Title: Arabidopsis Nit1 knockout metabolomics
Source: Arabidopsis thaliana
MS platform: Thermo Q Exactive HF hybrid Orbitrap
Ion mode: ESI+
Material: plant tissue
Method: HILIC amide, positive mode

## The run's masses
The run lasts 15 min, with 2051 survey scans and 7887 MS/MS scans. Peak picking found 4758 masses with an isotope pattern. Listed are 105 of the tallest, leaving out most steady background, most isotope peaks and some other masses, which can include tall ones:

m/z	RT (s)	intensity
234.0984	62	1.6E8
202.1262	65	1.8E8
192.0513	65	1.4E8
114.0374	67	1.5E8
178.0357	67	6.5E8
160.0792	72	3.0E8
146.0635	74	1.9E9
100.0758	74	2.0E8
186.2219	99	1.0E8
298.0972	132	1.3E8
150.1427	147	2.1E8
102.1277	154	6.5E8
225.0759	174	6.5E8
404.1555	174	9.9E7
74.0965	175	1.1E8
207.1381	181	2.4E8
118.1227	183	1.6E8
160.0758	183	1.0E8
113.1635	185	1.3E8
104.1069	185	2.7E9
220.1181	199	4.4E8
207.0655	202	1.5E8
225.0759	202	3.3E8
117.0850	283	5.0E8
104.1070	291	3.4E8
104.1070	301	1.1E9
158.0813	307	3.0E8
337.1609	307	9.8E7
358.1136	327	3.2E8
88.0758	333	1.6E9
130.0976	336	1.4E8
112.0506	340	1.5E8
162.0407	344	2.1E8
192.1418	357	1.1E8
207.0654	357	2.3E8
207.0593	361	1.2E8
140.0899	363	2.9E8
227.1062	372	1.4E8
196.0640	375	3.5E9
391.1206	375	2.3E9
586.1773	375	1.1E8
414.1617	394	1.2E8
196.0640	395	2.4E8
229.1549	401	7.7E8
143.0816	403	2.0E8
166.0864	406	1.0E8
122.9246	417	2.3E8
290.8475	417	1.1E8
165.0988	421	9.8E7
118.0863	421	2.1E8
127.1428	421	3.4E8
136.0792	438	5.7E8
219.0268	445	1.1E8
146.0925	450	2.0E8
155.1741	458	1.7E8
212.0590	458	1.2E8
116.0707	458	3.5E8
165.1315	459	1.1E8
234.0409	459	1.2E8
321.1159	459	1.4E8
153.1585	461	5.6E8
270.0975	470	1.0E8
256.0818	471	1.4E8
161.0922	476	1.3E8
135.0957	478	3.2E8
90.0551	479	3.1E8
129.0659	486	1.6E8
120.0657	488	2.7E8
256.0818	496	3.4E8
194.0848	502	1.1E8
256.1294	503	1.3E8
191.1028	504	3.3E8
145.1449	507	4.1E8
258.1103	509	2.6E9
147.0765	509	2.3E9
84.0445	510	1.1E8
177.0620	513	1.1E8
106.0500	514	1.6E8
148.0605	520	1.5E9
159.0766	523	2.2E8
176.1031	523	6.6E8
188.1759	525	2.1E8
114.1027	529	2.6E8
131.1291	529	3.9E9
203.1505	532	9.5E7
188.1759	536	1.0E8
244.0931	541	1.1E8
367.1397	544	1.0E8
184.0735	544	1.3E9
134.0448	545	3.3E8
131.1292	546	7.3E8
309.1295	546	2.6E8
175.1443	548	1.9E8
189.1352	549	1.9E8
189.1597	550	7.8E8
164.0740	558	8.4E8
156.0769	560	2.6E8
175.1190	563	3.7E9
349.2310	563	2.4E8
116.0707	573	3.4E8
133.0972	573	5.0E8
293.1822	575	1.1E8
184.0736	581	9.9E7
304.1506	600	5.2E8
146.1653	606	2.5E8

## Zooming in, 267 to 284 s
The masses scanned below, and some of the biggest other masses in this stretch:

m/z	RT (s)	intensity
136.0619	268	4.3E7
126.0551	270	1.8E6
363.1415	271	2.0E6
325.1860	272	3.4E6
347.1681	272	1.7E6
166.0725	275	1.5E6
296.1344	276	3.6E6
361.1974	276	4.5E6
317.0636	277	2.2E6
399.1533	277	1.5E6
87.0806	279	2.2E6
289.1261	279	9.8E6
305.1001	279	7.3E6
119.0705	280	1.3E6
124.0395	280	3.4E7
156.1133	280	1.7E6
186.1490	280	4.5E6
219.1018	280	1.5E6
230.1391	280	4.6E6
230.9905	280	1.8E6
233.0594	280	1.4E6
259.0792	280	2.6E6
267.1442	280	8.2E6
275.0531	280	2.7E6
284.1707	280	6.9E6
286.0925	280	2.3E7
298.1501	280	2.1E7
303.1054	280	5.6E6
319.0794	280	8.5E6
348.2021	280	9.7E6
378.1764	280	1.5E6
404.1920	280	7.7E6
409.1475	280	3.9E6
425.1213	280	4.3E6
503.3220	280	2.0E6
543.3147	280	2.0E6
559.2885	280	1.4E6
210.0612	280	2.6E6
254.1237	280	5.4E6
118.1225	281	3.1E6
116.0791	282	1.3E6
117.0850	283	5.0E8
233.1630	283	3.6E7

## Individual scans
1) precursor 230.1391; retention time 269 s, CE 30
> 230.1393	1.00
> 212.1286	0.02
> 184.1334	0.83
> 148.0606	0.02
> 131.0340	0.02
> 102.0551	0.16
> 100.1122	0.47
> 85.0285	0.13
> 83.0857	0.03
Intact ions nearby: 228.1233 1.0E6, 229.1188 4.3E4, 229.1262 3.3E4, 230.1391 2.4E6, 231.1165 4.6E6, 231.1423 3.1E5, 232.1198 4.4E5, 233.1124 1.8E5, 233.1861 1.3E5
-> Tentatively 2-(cyclohexylamino)pentanedioic acid, O=C(O)CCC(NC1CCCCC1)C(=O)O (C11H19NO4, [M+H]+).
Annotated peaks:
83.0857 C6H11+ (C5H9NO4 lost)
85.0285 C4H5O2+ (C7H15NO2 lost)
100.1122 C6H14N+ (C5H6O4 lost)
102.0551 C4H8NO2+ (C7H12O2 lost)
184.1334 C10H18NO2+ (CH2O2 lost)
230.1393 C11H20NO4+ (precursor)
Structure candidates for C11H19NO4 [M+H]+, most likely first:
2-(cyclohexylamino)pentanedioic acid, O=C(O)CCC(NC1CCCCC1)C(=O)O, p=0.61
other, p=0.39

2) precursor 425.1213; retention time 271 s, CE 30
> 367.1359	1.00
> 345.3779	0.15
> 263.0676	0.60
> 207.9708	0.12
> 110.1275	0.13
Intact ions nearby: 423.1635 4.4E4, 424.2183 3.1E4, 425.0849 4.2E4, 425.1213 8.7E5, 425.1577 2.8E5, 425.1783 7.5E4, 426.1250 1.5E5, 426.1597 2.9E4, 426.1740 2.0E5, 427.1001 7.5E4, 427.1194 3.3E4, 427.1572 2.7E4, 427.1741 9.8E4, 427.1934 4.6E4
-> Tentative composition C21H22NaO8+. This scan alone may not settle the call.

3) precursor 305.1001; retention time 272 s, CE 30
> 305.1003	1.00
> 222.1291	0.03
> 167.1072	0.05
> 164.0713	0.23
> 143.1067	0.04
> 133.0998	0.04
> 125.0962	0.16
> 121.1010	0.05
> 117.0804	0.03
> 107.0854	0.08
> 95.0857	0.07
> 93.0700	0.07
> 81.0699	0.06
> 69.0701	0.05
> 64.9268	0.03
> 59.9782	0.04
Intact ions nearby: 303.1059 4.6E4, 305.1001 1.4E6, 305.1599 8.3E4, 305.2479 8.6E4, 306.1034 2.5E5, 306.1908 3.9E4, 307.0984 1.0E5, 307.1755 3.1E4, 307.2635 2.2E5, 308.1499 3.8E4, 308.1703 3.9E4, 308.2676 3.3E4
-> Likely formula C11H22O7 ([M+K]+, ion C11H22KO7+). This ion alone may not settle the call.
Annotated peaks:
69.0701 C5H9+
81.0699 C6H9+
93.0700 C7H9+
95.0857 C7H11+
107.0854 C8H11+
121.1010 C9H13+
125.0962 C8H13O+
143.1067 C8H15O2+ (C3H7KO5 lost)
167.1072 C10H15O2+
305.1003 C11H22KO7+ (precursor)

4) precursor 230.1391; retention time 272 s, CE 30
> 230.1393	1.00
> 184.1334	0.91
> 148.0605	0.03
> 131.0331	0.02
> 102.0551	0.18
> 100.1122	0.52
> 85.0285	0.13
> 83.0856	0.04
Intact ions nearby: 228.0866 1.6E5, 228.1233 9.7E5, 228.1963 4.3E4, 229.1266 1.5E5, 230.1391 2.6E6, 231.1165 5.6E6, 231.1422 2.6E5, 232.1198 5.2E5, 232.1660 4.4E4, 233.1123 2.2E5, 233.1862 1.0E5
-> Tentatively 2-(cyclohexylamino)pentanedioic acid, O=C(O)CCC(NC1CCCCC1)C(=O)O (C11H19NO4, [M+H]+).
Annotated peaks:
83.0856 C6H11+ (C5H9NO4 lost)
85.0285 C4H5O2+ (C7H15NO2 lost)
100.1122 C6H14N+ (C5H6O4 lost)
102.0551 C4H8NO2+ (C7H12O2 lost)
184.1334 C10H18NO2+ (CH2O2 lost)
230.1393 C11H20NO4+ (precursor)
Structure candidates for C11H19NO4 [M+H]+, most likely first:
2-(cyclohexylamino)pentanedioic acid, O=C(O)CCC(NC1CCCCC1)C(=O)O, p=0.61
other, p=0.39

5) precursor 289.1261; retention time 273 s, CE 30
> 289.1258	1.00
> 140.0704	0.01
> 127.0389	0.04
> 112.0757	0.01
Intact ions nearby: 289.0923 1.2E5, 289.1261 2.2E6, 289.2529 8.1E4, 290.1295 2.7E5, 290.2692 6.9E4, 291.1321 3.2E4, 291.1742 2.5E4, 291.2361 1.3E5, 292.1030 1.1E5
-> Appears at about the same time as scan 3, and the two masses fit one molecule, C11H22O7, as [M+K]+ there and [M+Na]+ here. The ion is then C11H22NaO7+.
Annotated peaks:
127.0389 C6H7O3+
289.1258 C11H22NaO7+ (precursor)

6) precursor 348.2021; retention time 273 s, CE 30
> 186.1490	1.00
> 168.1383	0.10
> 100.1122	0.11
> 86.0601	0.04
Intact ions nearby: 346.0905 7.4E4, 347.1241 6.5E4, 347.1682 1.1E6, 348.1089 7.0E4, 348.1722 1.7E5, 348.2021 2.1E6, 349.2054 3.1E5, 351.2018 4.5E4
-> Composition C16H30NO7+; not identified further. Likely class: Fatty Acyls.
Annotated peaks:
86.0601 C4H8NO+
100.1122 C6H14N+
168.1383 C10H18NO+ (C6H12O6 lost)
186.1490 C10H20NO2+ (C6H10O5 lost)

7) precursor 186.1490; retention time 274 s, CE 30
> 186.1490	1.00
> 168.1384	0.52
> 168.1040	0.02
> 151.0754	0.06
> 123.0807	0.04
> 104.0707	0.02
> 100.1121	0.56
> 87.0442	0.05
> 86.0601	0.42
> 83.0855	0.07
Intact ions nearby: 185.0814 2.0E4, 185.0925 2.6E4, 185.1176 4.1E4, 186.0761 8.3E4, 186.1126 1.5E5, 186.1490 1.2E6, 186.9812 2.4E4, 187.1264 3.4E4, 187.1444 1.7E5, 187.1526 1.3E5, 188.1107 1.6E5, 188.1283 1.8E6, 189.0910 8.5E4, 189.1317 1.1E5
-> Comes out with scan 6, whose fragments include this mass, so it may be a piece broken off in the ion source. From this scan alone: Composition C10H20NO2+; not identified further.
Annotated peaks:
83.0855 C6H11+ (C4H9NO2 lost)
86.0601 C4H8NO+ (C6H12O lost)
87.0442 C4H7O2+ (C6H13N lost)
100.1121 C6H14N+ (C4H6O2 lost)
104.0707 C4H10NO2+ (C6H10 lost)
123.0807 C8H11O+
168.1384 C10H18NO+ (H2O lost)
186.1490 C10H20NO2+ (precursor)

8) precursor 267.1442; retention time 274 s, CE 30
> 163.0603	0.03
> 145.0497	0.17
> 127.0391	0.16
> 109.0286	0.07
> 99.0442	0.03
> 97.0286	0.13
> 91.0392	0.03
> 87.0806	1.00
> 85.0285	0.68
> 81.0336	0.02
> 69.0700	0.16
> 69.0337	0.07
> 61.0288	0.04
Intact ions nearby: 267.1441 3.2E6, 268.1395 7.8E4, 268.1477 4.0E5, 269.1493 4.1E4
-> Elutes with scan 3, and the two masses fit one molecule, C11H22O7, as [M+K]+ there and [M+H]+ here. So this ion is probably C11H23O7+.
Annotated peaks:
61.0288 C2H5O2+
69.0337 C4H5O+
69.0700 C5H9+ (C6H14O7 lost)
85.0285 C4H5O2+
87.0806 C5H11O+ (C6H12O6 lost)
97.0286 C5H5O2+
109.0286 C6H5O2+
127.0391 C6H7O3+
145.0497 C6H9O4+
Structure candidates for C11H22O7 [M+H]+, most likely first:
2-(hydroxymethyl)-6-(4-hydroxypentoxy)oxane-3,4,5-triol, CC(O)CCCOC1OC(CO)C(O)C(O)C1O, p=0.15
CC(CCO)COC1OC(CO)C(O)C(O)C1O (in silico), p=0.03
other, p=0.82

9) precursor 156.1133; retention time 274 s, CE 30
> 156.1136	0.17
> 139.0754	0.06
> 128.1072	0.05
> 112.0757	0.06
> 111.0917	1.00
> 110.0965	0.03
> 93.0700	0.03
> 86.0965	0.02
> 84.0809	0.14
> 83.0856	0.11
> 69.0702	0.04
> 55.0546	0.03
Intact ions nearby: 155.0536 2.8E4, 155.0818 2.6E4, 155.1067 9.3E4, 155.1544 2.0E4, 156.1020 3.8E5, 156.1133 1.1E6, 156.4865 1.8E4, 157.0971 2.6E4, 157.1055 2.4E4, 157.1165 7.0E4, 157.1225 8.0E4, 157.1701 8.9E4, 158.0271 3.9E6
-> Likely formula C7H13N3O ([M+H]+, ion C7H14N3O+). Likely class: Carboxylic acids and derivatives.
Annotated peaks:
83.0856 C6H11+ (CH3N3O lost)
84.0809 C5H10N+ (C2H4N2O lost)
111.0917 C6H11N2+ (CH3NO lost)
112.0757 C6H10NO+ (CH4N2 lost)
156.1136 C7H14N3O+ (precursor)

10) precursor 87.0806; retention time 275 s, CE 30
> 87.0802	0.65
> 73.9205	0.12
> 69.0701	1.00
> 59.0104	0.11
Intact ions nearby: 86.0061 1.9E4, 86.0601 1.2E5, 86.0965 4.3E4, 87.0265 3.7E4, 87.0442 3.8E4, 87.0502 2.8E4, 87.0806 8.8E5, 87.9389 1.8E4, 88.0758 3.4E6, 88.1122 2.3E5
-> Composition C5H11O+; not identified further.
Annotated peaks:
69.0701 C5H9+ (H2O lost)
87.0802 C5H11O+ (precursor)
Structure candidates for C5H10O [M+H]+, most likely first:
Cyclopentanol, OC1CCCC1, p=0.06
2-methyl-3-buten-2-ol, C=CC(C)(C)O, p=0.06
other, p=0.88

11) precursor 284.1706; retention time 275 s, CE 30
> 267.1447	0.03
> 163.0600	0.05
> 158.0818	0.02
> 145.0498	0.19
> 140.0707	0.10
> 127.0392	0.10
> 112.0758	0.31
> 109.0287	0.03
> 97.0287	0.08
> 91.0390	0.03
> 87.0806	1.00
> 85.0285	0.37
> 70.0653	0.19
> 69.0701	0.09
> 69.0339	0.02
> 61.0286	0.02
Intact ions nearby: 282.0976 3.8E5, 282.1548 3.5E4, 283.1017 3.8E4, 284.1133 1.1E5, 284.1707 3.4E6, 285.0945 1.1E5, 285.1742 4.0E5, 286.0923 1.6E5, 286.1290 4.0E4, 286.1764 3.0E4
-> Comes out with scan 3, and together they fit one molecule, C11H22O7, as [M+K]+ there and [M+NH4]+ here. So this ion is probably C11H26NO7+.
Annotated peaks:
69.0701 C5H9+
85.0285 C4H5O2+
87.0806 C5H11O+ (C6H15NO6 lost)
97.0287 C5H5O2+
127.0392 C6H7O3+
145.0498 C6H9O4+

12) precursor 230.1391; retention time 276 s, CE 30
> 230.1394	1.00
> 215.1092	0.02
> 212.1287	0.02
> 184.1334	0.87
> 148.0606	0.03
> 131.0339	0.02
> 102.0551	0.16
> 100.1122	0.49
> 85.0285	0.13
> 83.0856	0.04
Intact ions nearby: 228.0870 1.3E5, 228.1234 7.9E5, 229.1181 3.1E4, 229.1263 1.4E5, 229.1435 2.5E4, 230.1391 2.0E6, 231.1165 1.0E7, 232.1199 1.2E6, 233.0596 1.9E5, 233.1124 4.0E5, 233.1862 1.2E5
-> Tentatively 2-(cyclohexylamino)pentanedioic acid, O=C(O)CCC(NC1CCCCC1)C(=O)O (C11H19NO4, [M+H]+).
Annotated peaks:
83.0856 C6H11+ (C5H9NO4 lost)
85.0285 C4H5O2+ (C7H15NO2 lost)
100.1122 C6H14N+ (C5H6O4 lost)
102.0551 C4H8NO2+ (C7H12O2 lost)
184.1334 C10H18NO2+ (CH2O2 lost)
230.1394 C11H20NO4+ (precursor)
Structure candidates for C11H19NO4 [M+H]+, most likely first:
2-(cyclohexylamino)pentanedioic acid, O=C(O)CCC(NC1CCCCC1)C(=O)O, p=0.61
other, p=0.39

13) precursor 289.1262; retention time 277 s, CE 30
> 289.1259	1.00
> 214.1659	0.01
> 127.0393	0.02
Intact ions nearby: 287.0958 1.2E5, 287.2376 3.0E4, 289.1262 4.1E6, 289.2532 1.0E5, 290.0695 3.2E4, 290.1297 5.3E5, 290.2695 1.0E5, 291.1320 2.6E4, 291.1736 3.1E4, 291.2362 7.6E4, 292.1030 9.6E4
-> Elutes with scan 3, and together they fit one molecule, C11H22O7, as [M+K]+ there and [M+Na]+ here. That would make the ion C11H22NaO7+.
Annotated peaks:
127.0393 C6H7O3+
289.1259 C11H22NaO7+ (precursor)

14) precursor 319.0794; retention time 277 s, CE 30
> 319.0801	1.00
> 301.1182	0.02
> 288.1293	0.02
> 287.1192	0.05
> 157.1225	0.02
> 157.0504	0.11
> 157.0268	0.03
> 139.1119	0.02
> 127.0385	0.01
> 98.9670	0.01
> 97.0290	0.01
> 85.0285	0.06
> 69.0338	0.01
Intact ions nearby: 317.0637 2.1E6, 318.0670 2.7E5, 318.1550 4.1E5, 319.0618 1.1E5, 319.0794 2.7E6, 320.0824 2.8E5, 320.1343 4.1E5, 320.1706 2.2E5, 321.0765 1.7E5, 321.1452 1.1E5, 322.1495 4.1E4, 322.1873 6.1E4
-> Likely formula C11H20O8 ([M+K]+, ion C11H20KO8+). This ion alone may not settle the call.
Annotated peaks:
69.0338 C4H5O+
85.0285 C4H5O2+
97.0290 C5H5O2+
127.0385 C6H7O3+
139.1119 C9H15O+ (C2H5KO7 lost)
157.0268 C5H10KO3+ (C6H10O5 lost)
157.0504 C7H9O4+
157.1225 C9H17O2+ (C2H3KO6 lost)
319.0801 C11H20KO8+ (precursor)

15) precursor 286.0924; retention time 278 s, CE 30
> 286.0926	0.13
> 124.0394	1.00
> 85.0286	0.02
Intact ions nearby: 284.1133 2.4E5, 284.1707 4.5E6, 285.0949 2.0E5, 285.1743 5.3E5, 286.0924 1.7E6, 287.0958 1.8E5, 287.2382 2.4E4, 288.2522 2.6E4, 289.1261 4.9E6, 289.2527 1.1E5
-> Composition C12H16NO7+; not identified further.
Annotated peaks:
124.0394 C6H6NO2+ (C6H10O5 lost)
286.0926 C12H16NO7+ (precursor)

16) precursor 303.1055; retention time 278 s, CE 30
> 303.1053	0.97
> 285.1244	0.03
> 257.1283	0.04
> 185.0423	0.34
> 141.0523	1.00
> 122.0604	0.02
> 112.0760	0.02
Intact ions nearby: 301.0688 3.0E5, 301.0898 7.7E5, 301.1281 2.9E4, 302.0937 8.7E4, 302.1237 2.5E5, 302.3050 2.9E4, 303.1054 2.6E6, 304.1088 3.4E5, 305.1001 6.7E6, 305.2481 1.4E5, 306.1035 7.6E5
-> Comes out with scan 14, and the two masses fit one molecule, C11H20O8, as [M+K]+ there and [M+Na]+ here. So this ion is probably C11H20NaO8+.
Annotated peaks:
141.0523 C5H10NaO3+ (C6H10O5 lost)
185.0423 C6H10NaO5+ (C5H10O3 lost)
303.1053 C11H20NaO8+ (precursor)

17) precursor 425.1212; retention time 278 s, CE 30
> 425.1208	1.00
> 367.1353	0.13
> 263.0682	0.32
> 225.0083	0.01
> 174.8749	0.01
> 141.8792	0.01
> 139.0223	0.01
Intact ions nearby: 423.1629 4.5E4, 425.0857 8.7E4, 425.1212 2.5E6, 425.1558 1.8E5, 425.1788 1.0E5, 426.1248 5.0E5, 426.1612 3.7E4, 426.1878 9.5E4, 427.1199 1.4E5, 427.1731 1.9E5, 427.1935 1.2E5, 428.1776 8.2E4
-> Likely formula C18H26O9 ([M+K]+, ion C18H26KO9+). This ion alone may not settle the call.
Annotated peaks:
263.0682 C12H16KO4+ (C6H10O5 lost)
425.1208 C18H26KO9+ (precursor)

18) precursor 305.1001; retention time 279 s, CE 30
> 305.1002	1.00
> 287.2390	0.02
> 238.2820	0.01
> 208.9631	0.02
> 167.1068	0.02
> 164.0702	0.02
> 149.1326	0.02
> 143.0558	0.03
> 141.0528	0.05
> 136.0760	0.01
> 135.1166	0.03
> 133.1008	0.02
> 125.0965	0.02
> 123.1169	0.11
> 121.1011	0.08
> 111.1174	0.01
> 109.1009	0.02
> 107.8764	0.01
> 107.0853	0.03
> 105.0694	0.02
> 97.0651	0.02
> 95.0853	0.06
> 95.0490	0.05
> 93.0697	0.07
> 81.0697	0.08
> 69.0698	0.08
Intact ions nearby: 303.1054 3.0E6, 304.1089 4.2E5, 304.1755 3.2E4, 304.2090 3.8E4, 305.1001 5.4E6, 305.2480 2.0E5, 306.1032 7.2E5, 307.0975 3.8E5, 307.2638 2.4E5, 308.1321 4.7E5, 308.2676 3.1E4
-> Likely formula C14H18O6 ([M+Na]+, ion C14H18NaO6+). This scan alone may not settle the call.
Annotated peaks:
69.0698 C5H9+
81.0697 C6H9+
93.0697 C7H9+
95.0490 C6H7O+
95.0853 C7H11+
97.0651 C6H9O+
105.0694 C8H9+
107.0853 C8H11+ (C6H7NaO6 lost)
109.1009 C8H13+ (C6H5NaO6 lost)
111.1174 C8H15+ (C6H3NaO6 lost)
121.1011 C9H13+ (C5H5NaO6 lost)
123.1169 C9H15+ (C5H3NaO6 lost)
125.0965 C8H13O+ (C6H5NaO5 lost)
133.1008 C10H13+ (C4H5NaO6 lost)
135.1166 C10H15+ (C4H3NaO6 lost)
141.0528 C5H10NaO3+ (C9H8O3 lost)
149.1326 C11H17+ (C3HNaO6 lost)
167.1068 C10H15O2+ (C4H3NaO4 lost)
305.1002 C14H18NaO6+ (precursor)

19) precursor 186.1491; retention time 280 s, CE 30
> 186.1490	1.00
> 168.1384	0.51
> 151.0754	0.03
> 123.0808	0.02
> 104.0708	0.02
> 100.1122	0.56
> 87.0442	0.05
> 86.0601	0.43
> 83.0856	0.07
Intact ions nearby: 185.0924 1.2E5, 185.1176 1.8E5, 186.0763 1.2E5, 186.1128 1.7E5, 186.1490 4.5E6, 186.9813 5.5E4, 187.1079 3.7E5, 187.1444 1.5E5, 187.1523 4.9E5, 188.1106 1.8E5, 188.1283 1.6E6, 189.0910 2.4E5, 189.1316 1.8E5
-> Comes out with scan 6, whose fragments include this mass, so it may be a piece formed before the scan. From this scan alone: Composition C10H20NO2+; not identified further.
Annotated peaks:
83.0856 C6H11+ (C4H9NO2 lost)
86.0601 C4H8NO+ (C6H12O lost)
87.0442 C4H7O2+ (C6H13N lost)
100.1122 C6H14N+ (C4H6O2 lost)
168.1384 C10H18NO+ (H2O lost)
186.1490 C10H20NO2+ (precursor)

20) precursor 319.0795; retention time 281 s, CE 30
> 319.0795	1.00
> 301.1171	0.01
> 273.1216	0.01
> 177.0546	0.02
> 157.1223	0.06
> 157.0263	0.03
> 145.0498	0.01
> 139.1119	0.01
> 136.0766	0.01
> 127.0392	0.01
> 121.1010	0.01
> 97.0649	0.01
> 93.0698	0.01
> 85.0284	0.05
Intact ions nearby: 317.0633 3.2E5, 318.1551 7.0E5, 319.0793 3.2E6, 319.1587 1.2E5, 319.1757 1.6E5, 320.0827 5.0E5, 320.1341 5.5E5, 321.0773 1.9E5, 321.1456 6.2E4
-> Likely formula C11H20O8 ([M+K]+, ion C11H20KO8+). This ion alone may not settle the call.
Annotated peaks:
85.0284 C4H5O2+
93.0698 C7H9+
97.0649 C6H9O+
121.1010 C9H13+
127.0392 C6H7O3+
139.1119 C9H15O+ (C2H5KO7 lost)
145.0498 C6H9O4+ (C5H11KO4 lost)
157.0263 C5H10KO3+ (C6H10O5 lost)
157.1223 C9H17O2+ (C2H3KO6 lost)
177.0546 C10H9O3+
319.0795 C11H20KO8+ (precursor)

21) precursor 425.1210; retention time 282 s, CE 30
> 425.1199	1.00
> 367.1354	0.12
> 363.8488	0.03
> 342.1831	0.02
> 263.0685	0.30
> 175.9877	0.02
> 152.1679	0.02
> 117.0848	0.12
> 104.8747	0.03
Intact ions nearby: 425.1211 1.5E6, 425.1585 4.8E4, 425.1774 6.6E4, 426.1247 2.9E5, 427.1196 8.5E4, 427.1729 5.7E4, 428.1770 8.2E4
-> Tentative composition C21H22NaO8+. This scan alone may not settle the call.
Annotated peaks:
263.0685 C15H12NaO3+ (C6H10O5 lost)
425.1199 C21H22NaO8+ (precursor)

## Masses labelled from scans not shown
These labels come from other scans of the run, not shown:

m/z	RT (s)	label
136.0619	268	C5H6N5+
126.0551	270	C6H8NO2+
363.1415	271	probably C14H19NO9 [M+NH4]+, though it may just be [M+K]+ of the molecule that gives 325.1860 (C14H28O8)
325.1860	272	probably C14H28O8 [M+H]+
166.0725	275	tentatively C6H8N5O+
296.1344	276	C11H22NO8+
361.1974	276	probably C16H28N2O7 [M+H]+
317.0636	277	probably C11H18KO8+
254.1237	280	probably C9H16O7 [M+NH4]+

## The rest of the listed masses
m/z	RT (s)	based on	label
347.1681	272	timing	probably [M+Na]+ of the molecule that gives 325.1860 (C14H28O8)
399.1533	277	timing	probably [M+K]+ of the molecule that gives 361.1974 (C16H28N2O7)
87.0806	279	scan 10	C5H11O+
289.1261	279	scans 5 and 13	probably C11H22O7 [M+Na]+
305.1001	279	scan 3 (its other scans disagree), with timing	probably [M+K]+ of the molecule that gives 289.1261 (C11H22O7)
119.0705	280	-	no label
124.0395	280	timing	probably an in-source fragment of the molecule that gives 286.0925 (C12H16NO7+)
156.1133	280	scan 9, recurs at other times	probably C7H13N3O [M+H]+ (perhaps background, or a peak's tail)
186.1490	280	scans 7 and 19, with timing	C10H20NO2+, probably an in-source fragment of the molecule that gives 348.2021 (C16H30NO7+)
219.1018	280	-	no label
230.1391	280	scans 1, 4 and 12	tentatively 2-(cyclohexylamino)pentanedioic acid, C11H19NO4 [M+H]+
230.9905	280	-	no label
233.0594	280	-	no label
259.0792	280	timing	probably [M+Na]+ of the molecule that gives 254.1237 (C9H16O7)
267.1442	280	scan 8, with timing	probably [M+H]+ of the molecule that gives 289.1261 (C11H22O7)
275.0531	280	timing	probably [M+K]+ of the molecule that gives 254.1237 (C9H16O7)
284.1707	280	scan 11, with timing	probably [M+NH4]+ of the molecule that gives 289.1261 (C11H22O7)
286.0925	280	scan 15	C12H16NO7+
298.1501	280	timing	probably [M+NH4]+ of the molecule that gives 319.0794 (C11H20O8)
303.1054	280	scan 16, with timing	probably [M+Na]+ of the molecule that gives 319.0794 (C11H20O8)
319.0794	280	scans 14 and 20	probably C11H20O8 [M+K]+
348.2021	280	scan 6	C16H30NO7+
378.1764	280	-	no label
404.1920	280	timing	probably [M+NH4]+ of the molecule that gives 425.1213 (C18H26O9)
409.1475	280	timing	probably [M+Na]+ of the molecule that gives 425.1213 (C18H26O9)
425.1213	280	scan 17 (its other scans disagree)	probably C18H26O9 [M+K]+
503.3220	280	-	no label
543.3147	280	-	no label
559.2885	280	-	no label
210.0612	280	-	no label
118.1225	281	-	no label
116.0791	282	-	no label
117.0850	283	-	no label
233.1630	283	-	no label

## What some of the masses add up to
- At 272 s, 2 masses probably come from one molecule, C14H28O8: 325.1860 [M+H]+ and 347.1681 [M+Na]+.
- At 276 s, 2 masses probably come from one molecule, C16H28N2O7: 361.1974 [M+H]+ and 399.1533 [M+K]+.
- At 279 s, 4 masses probably come from one molecule, C11H22O7: 289.1261 [M+Na]+, 267.1442 [M+H]+, 284.1707 [M+NH4]+ and 305.1001 [M+K]+.
- At 280 s, 3 masses probably come from one molecule, C11H20O8: 319.0794 [M+K]+, 303.1054 [M+Na]+ and 298.1501 [M+NH4]+.
- At 280 s, 3 masses probably come from one molecule, C18H26O9: 425.1213 [M+K]+, 409.1475 [M+Na]+ and 404.1920 [M+NH4]+.
- At 280 s, 3 masses probably come from one molecule, C9H16O7: 254.1237 [M+NH4]+, 259.0792 [M+Na]+ and 275.0531 [M+K]+.